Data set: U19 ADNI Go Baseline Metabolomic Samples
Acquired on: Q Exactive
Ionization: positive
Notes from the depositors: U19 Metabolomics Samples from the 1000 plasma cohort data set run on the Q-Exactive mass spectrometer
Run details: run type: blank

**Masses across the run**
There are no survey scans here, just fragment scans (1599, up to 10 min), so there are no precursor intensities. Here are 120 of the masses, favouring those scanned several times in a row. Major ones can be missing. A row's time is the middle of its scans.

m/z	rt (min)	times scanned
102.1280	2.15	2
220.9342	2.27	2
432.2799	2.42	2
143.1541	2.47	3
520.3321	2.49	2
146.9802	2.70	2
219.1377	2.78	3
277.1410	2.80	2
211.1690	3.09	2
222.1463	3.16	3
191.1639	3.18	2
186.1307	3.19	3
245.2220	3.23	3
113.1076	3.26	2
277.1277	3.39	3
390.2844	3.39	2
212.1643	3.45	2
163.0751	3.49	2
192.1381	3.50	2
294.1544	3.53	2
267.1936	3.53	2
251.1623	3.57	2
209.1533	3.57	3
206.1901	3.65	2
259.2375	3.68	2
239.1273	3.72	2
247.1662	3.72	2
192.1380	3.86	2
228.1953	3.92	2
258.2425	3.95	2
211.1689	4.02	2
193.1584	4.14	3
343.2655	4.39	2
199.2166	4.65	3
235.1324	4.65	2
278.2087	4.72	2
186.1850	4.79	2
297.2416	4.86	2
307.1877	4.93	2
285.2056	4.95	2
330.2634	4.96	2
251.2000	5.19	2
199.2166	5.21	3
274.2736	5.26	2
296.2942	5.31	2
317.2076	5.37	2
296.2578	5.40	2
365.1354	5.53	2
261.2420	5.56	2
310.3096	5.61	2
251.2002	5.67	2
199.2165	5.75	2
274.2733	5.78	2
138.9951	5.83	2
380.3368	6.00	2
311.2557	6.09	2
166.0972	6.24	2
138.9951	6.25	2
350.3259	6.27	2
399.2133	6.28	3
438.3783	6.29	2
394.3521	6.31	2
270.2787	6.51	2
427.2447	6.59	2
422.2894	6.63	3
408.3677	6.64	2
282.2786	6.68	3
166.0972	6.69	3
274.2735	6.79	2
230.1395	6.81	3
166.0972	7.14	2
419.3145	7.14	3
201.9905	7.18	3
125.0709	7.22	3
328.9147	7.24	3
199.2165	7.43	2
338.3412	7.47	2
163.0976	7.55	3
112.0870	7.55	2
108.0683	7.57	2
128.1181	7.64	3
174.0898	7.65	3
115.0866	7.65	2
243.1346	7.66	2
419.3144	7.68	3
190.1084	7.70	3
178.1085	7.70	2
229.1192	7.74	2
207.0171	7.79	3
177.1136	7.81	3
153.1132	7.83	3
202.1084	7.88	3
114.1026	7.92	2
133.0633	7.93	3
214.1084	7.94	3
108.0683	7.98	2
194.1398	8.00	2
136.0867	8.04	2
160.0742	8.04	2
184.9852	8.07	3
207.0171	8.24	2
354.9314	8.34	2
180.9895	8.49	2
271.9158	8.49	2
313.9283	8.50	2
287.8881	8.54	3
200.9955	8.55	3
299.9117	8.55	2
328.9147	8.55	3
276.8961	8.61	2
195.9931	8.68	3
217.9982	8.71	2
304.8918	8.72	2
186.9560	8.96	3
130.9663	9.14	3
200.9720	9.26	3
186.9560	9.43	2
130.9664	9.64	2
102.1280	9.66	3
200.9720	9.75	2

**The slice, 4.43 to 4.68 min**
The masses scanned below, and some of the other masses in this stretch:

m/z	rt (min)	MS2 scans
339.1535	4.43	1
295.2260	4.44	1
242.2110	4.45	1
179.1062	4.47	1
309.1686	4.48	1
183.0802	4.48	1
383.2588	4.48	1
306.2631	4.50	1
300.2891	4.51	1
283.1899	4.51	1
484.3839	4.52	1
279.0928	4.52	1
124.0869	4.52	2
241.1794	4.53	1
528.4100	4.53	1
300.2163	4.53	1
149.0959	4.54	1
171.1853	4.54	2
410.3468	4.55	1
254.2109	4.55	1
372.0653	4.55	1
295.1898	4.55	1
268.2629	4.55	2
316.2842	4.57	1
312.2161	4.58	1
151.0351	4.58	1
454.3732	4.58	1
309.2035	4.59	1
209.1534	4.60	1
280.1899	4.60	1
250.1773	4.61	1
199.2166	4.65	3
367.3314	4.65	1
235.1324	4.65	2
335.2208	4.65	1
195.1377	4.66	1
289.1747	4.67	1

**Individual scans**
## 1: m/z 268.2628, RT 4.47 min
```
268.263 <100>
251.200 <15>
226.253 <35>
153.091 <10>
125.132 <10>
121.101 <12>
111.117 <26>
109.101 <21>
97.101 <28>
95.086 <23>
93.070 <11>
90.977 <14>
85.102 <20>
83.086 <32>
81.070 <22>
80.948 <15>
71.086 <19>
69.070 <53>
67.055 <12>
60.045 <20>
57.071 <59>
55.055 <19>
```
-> Composition C17H34NO+; not identified further.
Peak formulas, by exact mass: 55.055 C4H7+; 57.071 C4H9+; 60.045 C2H6NO+; 67.055 C5H7+; 69.070 C5H9+ loss of C12H25NO; 71.086 C5H11+ loss of C12H23NO; 81.070 C6H9+ loss of C11H25NO; 83.086 C6H11+ loss of C11H23NO; 85.102 C6H13+ loss of C11H21NO; 93.070 C7H9+; 95.086 C7H11+ loss of C10H23NO; 97.101 C7H13+ loss of C10H21NO; 109.101 C8H13+ loss of C9H21NO; 111.117 C8H15+ loss of C9H19NO; 121.101 C9H13+; 125.132 C9H17+ loss of C8H17NO; 226.253 C15H32N+ loss of C2H2O; 268.263 precursor

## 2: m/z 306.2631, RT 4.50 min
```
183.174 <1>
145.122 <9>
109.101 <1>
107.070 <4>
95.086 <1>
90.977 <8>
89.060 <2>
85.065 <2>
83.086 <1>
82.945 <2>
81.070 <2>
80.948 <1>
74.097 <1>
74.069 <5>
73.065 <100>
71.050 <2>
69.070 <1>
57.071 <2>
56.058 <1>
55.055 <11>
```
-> Ion formula probably C16H36NO4+.
Peak formulas, by exact mass: 55.055 C4H7+; 73.065 C4H9O+; 145.122 C8H17O2+ loss of C8H19NO2

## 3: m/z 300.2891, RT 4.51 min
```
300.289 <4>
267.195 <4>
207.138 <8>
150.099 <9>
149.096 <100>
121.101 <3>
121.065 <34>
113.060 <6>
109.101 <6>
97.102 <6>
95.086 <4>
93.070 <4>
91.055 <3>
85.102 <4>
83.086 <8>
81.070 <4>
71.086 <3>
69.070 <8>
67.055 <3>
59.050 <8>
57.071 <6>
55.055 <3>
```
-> Ion formula probably C18H38NO2+.

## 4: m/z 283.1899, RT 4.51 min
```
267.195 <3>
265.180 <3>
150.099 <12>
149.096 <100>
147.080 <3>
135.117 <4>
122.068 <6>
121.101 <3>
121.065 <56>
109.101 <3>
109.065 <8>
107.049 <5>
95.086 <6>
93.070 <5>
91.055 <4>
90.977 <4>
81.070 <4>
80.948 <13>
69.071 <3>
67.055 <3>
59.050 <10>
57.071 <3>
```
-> Likely formula C16H26O4 ([M+H]+, ion C16H27O4+).
Peak formulas, by exact mass: 59.050 C3H7O+; 81.070 C6H9+; 91.055 C7H7+ loss of C9H20O4; 93.070 C7H9+ loss of C9H18O4; 95.086 C7H11+ loss of C9H16O4; 107.049 C7H7O+ loss of C9H20O3; 109.065 C7H9O+ loss of C9H18O3; 121.065 C8H9O+ loss of C8H18O3; 149.096 C10H13O+ loss of C6H14O3

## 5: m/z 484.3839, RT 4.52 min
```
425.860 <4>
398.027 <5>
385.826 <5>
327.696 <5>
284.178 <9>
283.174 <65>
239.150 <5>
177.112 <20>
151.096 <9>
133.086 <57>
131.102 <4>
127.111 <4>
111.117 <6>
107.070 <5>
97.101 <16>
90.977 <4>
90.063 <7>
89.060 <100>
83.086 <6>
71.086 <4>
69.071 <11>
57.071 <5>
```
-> Likely formula C24H50O8 ([M+NH4]+, ion C24H54NO8+).
Peak formulas, by exact mass: 57.071 C4H9+; 69.071 C5H9+; 71.086 C5H11+; 83.086 C6H11+; 89.060 C4H9O2+; 97.101 C7H13+; 107.070 C4H11O3+; 111.117 C8H15+; 133.086 C6H13O3+; 151.096 C6H15O4+; 177.112 C8H17O4+; 239.150 C10H23O6+
Possible structures for C24H50O8 [M+NH4]+ (probability): OCCCCCCCCCCCCOCCOCCOCCOCCOCCOCCO, p=26%; CCCCCCCCCCC(O)COCCOCCOCCOCCOCCOCCO, p=6%; something else, p=68%

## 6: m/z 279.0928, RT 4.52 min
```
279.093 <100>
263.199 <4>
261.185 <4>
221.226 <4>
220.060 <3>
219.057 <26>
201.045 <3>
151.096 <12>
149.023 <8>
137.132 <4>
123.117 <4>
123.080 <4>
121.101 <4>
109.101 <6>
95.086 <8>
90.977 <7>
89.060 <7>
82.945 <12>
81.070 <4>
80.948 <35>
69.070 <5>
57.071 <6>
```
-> Ion formula probably C18H16OP+.

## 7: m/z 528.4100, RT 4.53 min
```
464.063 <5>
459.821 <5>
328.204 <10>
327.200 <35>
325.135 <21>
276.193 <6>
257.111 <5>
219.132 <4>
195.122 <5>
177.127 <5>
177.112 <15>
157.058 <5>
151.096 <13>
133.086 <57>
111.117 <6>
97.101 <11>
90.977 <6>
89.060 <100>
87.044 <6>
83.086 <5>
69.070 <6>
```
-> Likely formula C26H54O9 ([M+NH4]+, ion C26H58NO9+).
Peak formulas, by exact mass: 69.070 C5H9+; 83.086 C6H11+; 87.044 C4H7O2+; 89.060 C4H9O2+; 97.101 C7H13+; 111.117 C8H15+; 133.086 C6H13O3+; 151.096 C6H15O4+; 177.112 C8H17O4+; 177.127 C12H17O+; 195.122 C8H19O5+
Possible structures for C26H54O9 [M+NH4]+ (probability): CCCCCCCCCCC(O)COCCOCCOCCOCCOCCOCCOCCO, p=15%; OCCCCCCCCCCCCOCCOCCOCCOCCOCCOCCOCCO (in silico), p=5%; CCCCCCCCCCCC(O)OCCOCCOCCOCCOCCOCCOCCO (in silico), p=3%; something else, p=77%

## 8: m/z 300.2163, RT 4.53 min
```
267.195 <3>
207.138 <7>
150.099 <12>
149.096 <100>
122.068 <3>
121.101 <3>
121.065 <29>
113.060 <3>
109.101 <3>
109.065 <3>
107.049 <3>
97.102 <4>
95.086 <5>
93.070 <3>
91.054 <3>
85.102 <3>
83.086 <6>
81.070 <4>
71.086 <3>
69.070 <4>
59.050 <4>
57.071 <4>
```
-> Elutes with scan 4, and the two masses fit one molecule, C16H26O4, as [M+H]+ there and [M+NH4]+ here. That would make the ion C16H30NO4+.
Peak formulas, by exact mass: 59.050 C3H7O+; 69.070 C5H9+; 83.086 C6H11+; 95.086 C7H11+; 97.102 C7H13+; 121.065 C8H9O+; 149.096 C10H13O+; 207.138 C13H19O2+

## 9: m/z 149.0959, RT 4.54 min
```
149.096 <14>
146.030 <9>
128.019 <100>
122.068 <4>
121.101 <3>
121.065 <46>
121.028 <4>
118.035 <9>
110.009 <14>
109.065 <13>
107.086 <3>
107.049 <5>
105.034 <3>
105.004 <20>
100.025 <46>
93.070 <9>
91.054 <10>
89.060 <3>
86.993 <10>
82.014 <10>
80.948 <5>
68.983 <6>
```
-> Ion formula probably C10H13O+. Some main peaks are unassigned, so the spectrum may be mixed.

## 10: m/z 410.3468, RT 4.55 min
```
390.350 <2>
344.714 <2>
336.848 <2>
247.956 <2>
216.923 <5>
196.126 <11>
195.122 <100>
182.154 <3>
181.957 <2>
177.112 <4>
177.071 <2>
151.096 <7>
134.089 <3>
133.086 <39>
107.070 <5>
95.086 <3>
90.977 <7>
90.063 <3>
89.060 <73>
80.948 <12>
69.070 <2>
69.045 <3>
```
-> Likely formula C21H44O6 ([M+NH4]+, ion C21H48NO6+).
Peak formulas, by exact mass: 107.070 C4H11O3+; 151.096 C6H15O4+; 195.122 C8H19O5+

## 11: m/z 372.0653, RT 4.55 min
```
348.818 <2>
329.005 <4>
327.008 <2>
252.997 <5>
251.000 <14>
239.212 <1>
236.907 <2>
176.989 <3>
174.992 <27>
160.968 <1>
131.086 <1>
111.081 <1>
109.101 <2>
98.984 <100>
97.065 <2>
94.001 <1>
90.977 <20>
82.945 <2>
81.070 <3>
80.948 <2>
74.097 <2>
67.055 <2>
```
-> Likely inorganic or metal-containing ion. A better scan would help confirm this.

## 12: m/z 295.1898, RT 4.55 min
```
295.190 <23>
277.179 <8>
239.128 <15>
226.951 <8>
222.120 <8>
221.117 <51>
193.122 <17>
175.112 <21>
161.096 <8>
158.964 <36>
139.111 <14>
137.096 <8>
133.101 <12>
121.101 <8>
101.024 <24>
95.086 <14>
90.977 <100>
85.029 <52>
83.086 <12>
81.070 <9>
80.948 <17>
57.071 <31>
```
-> Ion formula probably C17H27O4+.
Peak formulas, by exact mass: 57.071 C4H9+; 81.070 C6H9+; 83.086 C6H11+; 85.029 C4H5O2+; 95.086 C7H11+; 101.024 C4H5O3+ loss of C13H22O; 121.101 C9H13+ loss of C8H14O4; 133.101 C10H13+ loss of C7H14O4; 137.096 C9H13O+ loss of C8H14O3; 139.111 C9H15O+ loss of C8H12O3; 161.096 C11H13O+ loss of C6H14O3; 175.112 C12H15O+ loss of C5H12O3; 193.122 C12H17O2+ loss of C5H10O2; 221.117 C13H17O3+ loss of C4H10O; 239.128 C13H19O4+ loss of C4H8; 295.190 precursor

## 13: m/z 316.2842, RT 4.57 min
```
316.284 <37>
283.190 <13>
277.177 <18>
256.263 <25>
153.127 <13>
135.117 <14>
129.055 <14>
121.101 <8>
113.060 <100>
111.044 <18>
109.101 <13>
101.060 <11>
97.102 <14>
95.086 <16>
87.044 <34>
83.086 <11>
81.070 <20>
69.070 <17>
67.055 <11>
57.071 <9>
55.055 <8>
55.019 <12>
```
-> Composition C18H38NO3+; not identified further.
Peak formulas, by exact mass: 55.019 C3H3O+; 55.055 C4H7+; 57.071 C4H9+; 67.055 C5H7+; 69.070 C5H9+; 81.070 C6H9+; 83.086 C6H11+; 87.044 C4H7O2+; 95.086 C7H11+; 97.102 C7H13+; 101.060 C5H9O2+; 109.101 C8H13+; 111.044 C6H7O2+; 113.060 C6H9O2+; 121.101 C9H13+; 129.055 C6H9O3+; 135.117 C10H15+; 153.127 C10H17O+; 256.263 C16H34NO+ loss of C2H4O2; 316.284 precursor

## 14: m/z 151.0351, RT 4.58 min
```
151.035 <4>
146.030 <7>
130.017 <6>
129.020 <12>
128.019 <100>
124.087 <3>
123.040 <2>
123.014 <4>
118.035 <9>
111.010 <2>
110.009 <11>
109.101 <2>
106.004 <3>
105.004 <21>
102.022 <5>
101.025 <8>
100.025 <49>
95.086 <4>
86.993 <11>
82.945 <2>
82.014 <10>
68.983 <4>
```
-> Reads as magnesium adduct ion (MgC5H7N2O2+).

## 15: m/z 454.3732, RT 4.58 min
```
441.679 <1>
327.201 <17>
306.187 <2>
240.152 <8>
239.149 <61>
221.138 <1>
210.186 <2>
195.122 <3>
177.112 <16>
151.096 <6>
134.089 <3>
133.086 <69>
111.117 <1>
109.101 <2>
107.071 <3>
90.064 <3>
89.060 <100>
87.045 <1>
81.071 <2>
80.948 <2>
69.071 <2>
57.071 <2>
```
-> Tentatively CCCCCCCCCCCOCCOCCOCCOCCOCCOCCO or a related isomer (C23H48O7, [M+NH4]+).
Peak formulas, by exact mass: 89.060 C4H9O2+; 133.086 C6H13O3+; 151.096 C6H15O4+; 177.112 C8H17O4+; 239.149 C10H23O6+

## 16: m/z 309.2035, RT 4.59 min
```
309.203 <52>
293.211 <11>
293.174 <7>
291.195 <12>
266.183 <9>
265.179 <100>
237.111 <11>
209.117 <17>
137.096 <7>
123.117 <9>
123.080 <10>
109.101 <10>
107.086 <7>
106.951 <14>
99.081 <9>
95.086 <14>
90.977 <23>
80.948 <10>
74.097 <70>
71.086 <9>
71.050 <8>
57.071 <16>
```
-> Precursor loses H2O to 291.195. Small ions: 123.117 C9H15+, 109.101 C8H13+, 107.086 C8H11+, 99.081 C6H11O+, 95.086 C7H11+, 74.097 C4H12N+, 71.086 C5H11+, 71.050 C4H7O+.

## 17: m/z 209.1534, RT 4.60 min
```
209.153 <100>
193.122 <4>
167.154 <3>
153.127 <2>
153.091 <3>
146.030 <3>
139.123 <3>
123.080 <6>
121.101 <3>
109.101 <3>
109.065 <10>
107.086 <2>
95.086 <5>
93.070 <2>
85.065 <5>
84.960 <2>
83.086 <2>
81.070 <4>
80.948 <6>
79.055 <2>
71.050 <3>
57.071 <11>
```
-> Composition C13H21O2+; not identified further.
Peak formulas, by exact mass: 57.071 C4H9+ loss of C9H12O2; 71.050 C4H7O+ loss of C9H14O; 79.055 C6H7+ loss of C7H14O2; 81.070 C6H9+ loss of C7H12O2; 83.086 C6H11+ loss of C7H10O2; 85.065 C5H9O+ loss of C8H12O; 93.070 C7H9+ loss of C6H12O2; 95.086 C7H11+ loss of C6H10O2; 107.086 C8H11+ loss of C5H10O2; 109.065 C7H9O+ loss of C6H12O; 109.101 C8H13+ loss of C5H8O2; 121.101 C9H13+ loss of C4H8O2; 123.080 C8H11O+ loss of C5H10O; 153.091 C9H13O2+ loss of C4H8; 153.127 C10H17O+ loss of C3H4O; 193.122 C12H17O2+ loss of CH4; 209.153 precursor

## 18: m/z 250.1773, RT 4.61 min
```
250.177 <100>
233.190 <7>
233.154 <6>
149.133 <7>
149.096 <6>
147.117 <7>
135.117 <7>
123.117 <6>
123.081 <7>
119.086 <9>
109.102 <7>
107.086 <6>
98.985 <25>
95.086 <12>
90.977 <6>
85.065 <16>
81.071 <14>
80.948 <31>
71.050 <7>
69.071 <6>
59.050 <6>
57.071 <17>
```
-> Composition C13H25NNaO2+; not identified further. This ion alone may not settle the call.
Peak formulas, by exact mass: 57.071 C4H9+ loss of C9H16NNaO2; 59.050 C3H7O+ loss of C10H18NNaO; 69.071 C5H9+ loss of C8H16NNaO2; 71.050 C4H7O+ loss of C9H18NNaO; 81.071 C6H9+ loss of C7H16NNaO2; 85.065 C5H9O+ loss of C8H16NNaO; 95.086 C7H11+ loss of C6H14NNaO2; 107.086 C8H11+; 109.102 C8H13+ loss of C5H12NNaO2; 119.086 C9H11+; 123.081 C8H11O+; 123.117 C9H15+ loss of C4H10NNaO2; 135.117 C10H15+; 147.117 C11H15+; 149.096 C10H13O+; 149.133 C11H17+; 250.177 precursor

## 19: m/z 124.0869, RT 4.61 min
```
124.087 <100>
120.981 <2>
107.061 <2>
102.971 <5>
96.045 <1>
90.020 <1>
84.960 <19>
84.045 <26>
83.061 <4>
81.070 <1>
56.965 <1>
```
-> Ion formula probably C6H10N3+. This spectrum alone may not be enough to confirm it.

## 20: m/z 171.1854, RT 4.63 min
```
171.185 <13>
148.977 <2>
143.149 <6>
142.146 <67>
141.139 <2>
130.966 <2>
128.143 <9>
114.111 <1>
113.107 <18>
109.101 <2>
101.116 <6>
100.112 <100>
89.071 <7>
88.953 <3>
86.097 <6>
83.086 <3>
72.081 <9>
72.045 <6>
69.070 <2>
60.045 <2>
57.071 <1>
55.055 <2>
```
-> Likely formula C10H22N2 ([M+H]+, ion C10H23N2+).
Peak formulas, by exact mass: 72.081 C4H10N+ loss of C6H13N; 86.097 C5H12N+ loss of C5H11N; 100.112 C6H14N+ loss of C4H9N; 113.107 C6H13N2+ loss of C4H10; 128.143 C8H18N+ loss of C2H5N; 171.185 precursor
Possible structures for C10H22N2 [M+H]+ (probability): N,N,N',N'-tetraethylethene-1,2-diamine, CCN(C=CN(CC)CC)CC, p=17%; something else, p=83%

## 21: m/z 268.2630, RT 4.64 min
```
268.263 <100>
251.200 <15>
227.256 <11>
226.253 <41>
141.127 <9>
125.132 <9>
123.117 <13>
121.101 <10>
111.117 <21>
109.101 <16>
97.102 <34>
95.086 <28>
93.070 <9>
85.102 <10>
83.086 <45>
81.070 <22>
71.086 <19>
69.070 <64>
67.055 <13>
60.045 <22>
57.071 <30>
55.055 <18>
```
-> Likely formula C17H33NO ([M+H]+, ion C17H34NO+).
Peak formulas, by exact mass: 55.055 C4H7+; 57.071 C4H9+; 60.045 C2H6NO+; 67.055 C5H7+; 69.070 C5H9+ loss of C12H25NO; 71.086 C5H11+ loss of C12H23NO; 81.070 C6H9+ loss of C11H25NO; 83.086 C6H11+ loss of C11H23NO; 85.102 C6H13+ loss of C11H21NO; 93.070 C7H9+; 95.086 C7H11+ loss of C10H23NO; 97.102 C7H13+ loss of C10H21NO; 109.101 C8H13+ loss of C9H21NO; 111.117 C8H15+ loss of C9H19NO; 121.101 C9H13+; 123.117 C9H15+ loss of C8H19NO; 125.132 C9H17+ loss of C8H17NO; 141.127 C9H17O+ loss of C8H17N; 226.253 C15H32N+ loss of C2H2O; 268.263 precursor

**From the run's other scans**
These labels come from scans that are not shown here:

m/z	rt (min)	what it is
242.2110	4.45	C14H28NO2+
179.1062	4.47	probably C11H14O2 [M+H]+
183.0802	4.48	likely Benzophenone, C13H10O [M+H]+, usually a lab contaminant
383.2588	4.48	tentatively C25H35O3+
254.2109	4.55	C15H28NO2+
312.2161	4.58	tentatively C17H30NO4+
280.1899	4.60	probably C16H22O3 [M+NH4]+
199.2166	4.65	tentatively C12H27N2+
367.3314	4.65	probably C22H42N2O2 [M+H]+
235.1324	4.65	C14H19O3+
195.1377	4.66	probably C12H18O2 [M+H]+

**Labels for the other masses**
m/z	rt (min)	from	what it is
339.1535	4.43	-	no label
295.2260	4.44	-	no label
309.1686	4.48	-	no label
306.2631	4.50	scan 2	tentatively C16H36NO4+
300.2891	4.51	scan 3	tentatively C18H38NO2+
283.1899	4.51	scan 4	probably C16H26O4 [M+H]+
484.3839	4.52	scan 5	probably C24H50O8 [M+NH4]+
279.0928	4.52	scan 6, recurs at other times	tentatively C18H16OP+ (perhaps background, or a peak's tail)
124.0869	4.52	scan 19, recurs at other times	tentatively C6H10N3+ (perhaps background, or a peak's tail)
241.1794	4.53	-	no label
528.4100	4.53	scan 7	probably C26H54O9 [M+NH4]+
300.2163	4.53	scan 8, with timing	probably [M+NH4]+ of the molecule that gives 283.1899 (C16H26O4)
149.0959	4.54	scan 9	tentatively C10H13O+ (the spectrum may be mixed)
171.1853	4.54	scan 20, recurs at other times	probably C10H22N2 [M+H]+ (perhaps background, or a peak's tail)
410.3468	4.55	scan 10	probably C21H44O6 [M+NH4]+
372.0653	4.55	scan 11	probably an inorganic or metal-containing ion
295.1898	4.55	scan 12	tentatively C17H27O4+
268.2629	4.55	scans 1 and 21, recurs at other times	probably C17H33NO [M+H]+ (perhaps background, or a peak's tail)
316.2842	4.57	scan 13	C18H38NO3+
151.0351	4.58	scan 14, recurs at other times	probably a magnesium adduct ion (perhaps background, or a peak's tail)
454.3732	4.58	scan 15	tentatively CCCCCCCCCCCOCCOCCOCCOCCOCCOCCO or an isomer, C23H48O7 [M+NH4]+, usually a lab contaminant
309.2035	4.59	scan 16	no label
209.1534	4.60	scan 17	C13H21O2+
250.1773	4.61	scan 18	probably C13H25NNaO2+
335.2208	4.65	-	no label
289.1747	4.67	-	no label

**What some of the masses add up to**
- At 4.51 min, 2 masses probably come from one molecule, C16H26O4: 283.1899 [M+H]+ and 300.2163 [M+NH4]+.